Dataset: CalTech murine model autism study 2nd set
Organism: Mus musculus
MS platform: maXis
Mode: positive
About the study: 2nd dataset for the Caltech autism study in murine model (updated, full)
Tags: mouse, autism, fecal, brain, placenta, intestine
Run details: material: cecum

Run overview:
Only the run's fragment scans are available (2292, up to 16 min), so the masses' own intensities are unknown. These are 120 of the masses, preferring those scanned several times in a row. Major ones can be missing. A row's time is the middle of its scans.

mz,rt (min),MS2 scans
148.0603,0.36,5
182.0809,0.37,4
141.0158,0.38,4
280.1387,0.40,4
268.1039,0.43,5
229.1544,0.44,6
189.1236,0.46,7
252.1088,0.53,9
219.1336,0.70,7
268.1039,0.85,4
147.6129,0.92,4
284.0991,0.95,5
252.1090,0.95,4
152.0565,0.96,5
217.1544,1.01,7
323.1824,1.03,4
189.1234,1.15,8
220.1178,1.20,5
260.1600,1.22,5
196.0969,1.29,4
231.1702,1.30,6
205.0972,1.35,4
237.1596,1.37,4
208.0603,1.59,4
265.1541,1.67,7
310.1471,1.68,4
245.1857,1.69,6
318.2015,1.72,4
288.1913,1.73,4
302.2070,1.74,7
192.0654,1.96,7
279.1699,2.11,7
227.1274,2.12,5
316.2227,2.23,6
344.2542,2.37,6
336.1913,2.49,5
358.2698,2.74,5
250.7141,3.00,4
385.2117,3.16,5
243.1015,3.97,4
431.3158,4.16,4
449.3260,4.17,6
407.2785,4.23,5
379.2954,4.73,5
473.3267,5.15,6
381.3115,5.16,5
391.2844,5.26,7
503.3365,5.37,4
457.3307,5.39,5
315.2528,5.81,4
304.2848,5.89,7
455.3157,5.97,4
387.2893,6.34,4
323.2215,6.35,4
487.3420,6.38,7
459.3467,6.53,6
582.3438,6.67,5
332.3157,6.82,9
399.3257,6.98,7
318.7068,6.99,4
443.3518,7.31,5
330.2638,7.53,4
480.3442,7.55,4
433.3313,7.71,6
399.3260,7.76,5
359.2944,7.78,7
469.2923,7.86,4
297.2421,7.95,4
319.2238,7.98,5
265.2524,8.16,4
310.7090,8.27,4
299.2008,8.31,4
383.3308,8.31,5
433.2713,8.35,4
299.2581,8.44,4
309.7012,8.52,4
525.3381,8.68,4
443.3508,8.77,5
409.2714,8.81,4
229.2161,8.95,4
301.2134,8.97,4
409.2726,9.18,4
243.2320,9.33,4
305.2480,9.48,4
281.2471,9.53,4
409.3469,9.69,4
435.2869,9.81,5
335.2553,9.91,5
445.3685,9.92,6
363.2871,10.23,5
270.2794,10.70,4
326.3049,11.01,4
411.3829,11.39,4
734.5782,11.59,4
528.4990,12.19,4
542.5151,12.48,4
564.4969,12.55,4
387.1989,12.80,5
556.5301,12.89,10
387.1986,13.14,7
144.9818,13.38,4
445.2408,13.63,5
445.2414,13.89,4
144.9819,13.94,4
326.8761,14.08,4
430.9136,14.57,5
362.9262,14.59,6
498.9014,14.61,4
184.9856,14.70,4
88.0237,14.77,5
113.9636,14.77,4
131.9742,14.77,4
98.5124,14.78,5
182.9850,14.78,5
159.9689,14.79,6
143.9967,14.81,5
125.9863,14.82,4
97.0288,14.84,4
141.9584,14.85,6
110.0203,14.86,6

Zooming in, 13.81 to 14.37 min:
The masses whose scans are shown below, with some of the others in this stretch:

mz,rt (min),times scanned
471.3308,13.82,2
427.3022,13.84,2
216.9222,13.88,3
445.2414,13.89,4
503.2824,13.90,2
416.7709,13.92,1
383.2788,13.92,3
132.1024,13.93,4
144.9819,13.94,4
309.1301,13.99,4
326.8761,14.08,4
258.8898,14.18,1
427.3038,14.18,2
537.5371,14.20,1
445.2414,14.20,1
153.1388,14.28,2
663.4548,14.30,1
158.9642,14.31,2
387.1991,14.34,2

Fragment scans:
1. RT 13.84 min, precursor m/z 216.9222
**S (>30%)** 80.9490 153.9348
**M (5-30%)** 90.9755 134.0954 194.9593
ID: Tentative composition C5H4Cl3O3+.

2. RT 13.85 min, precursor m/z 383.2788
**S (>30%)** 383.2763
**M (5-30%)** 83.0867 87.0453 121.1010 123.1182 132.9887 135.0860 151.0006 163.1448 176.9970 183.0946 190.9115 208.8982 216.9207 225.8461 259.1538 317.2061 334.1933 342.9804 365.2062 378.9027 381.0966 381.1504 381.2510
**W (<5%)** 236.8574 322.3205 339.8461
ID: Tentative composition C22H39O5+.

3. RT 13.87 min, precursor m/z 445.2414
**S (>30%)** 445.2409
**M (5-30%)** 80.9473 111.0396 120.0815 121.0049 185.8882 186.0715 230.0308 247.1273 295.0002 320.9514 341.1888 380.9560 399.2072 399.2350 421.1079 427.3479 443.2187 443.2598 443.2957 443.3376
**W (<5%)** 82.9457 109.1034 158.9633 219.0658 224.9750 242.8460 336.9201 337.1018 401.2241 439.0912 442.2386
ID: Neutral losses: CH2O2 to 399.2350. Low-mass fragments fit 120.0815 C8H10N+. Formula: undetermined. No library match.

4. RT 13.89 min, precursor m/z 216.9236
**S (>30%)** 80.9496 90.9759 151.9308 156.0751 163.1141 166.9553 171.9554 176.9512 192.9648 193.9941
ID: Tentative composition C5H4Cl3O3+. This scan alone may not settle the call.

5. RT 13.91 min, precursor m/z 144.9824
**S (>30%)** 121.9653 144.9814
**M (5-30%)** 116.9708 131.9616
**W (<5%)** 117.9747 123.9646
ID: Likely inorganic or metal-containing ion.

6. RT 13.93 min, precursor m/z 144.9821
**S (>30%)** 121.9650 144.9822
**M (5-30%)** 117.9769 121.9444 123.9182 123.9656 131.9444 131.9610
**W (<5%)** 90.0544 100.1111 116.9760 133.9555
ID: Likely inorganic or metal-containing ion.

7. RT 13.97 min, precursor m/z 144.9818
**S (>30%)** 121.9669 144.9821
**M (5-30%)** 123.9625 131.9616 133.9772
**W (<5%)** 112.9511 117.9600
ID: Likely inorganic or metal-containing ion.

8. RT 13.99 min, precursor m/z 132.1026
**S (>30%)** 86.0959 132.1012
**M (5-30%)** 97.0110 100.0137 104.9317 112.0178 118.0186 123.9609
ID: The ion is C6H14NO2+. This scan alone may not settle the call.

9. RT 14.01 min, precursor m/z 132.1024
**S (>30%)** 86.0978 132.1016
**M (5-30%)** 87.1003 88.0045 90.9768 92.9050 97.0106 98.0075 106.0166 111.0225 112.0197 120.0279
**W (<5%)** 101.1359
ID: The ion is C6H14NO2+.

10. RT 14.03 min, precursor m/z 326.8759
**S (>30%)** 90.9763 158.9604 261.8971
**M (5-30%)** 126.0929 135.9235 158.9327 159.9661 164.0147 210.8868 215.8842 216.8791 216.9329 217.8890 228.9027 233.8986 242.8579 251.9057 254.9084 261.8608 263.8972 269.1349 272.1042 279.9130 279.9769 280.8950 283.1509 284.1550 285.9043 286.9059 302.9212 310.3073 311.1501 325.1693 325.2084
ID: Likely inorganic or metal-containing ion. This scan alone may not settle the call.

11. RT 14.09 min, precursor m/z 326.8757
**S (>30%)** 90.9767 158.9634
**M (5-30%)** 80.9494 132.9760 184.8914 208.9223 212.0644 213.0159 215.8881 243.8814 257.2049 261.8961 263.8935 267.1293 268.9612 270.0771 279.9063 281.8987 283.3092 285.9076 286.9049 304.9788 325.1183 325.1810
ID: Likely inorganic or metal-containing ion. This scan alone may not settle the call.

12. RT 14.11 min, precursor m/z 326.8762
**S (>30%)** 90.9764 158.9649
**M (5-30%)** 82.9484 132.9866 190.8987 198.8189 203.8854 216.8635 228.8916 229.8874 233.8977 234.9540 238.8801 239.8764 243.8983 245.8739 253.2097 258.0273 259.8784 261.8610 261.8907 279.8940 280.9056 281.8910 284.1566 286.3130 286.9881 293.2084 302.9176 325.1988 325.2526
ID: Likely inorganic or metal-containing ion. This scan alone may not settle the call.

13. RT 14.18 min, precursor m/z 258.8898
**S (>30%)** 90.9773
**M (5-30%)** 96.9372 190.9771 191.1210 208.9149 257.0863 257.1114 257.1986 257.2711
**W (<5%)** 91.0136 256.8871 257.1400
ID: Likely salt cluster ion: CH5O4Cl2Na3K+. This scan alone may not settle the call.

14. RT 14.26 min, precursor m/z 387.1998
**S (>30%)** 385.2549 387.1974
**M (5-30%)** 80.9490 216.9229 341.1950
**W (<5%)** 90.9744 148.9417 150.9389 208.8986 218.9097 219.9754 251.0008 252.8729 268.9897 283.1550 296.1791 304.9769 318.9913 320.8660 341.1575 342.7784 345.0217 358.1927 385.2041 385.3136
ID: Neutral losses: CH2O2 to 341.1950, C2H6O to 341.1575. Formula: undetermined. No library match.

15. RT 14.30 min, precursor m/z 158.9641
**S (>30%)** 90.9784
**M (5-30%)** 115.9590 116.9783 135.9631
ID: Likely salt cluster ion. This scan alone may not settle the call.

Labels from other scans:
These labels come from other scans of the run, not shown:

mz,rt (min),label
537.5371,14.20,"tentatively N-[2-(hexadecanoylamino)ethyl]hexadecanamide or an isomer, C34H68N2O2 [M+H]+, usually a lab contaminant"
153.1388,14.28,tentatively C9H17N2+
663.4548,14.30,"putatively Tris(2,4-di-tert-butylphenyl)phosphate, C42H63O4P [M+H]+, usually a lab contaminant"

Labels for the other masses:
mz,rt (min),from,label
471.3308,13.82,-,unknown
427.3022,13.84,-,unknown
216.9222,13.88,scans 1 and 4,tentatively C5H4Cl3O3+
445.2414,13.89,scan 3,unknown
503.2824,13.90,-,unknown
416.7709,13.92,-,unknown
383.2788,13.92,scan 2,tentatively C22H39O5+
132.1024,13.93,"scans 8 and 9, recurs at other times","probably C6H14NO2+ (perhaps background, or a peak's tail)"
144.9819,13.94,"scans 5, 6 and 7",probably an inorganic or metal-containing ion
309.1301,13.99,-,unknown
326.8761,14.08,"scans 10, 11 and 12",probably an inorganic or metal-containing ion
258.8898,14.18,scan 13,probably a salt cluster ion
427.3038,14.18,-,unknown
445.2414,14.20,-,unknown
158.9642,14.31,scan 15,probably a salt cluster ion
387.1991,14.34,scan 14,unknown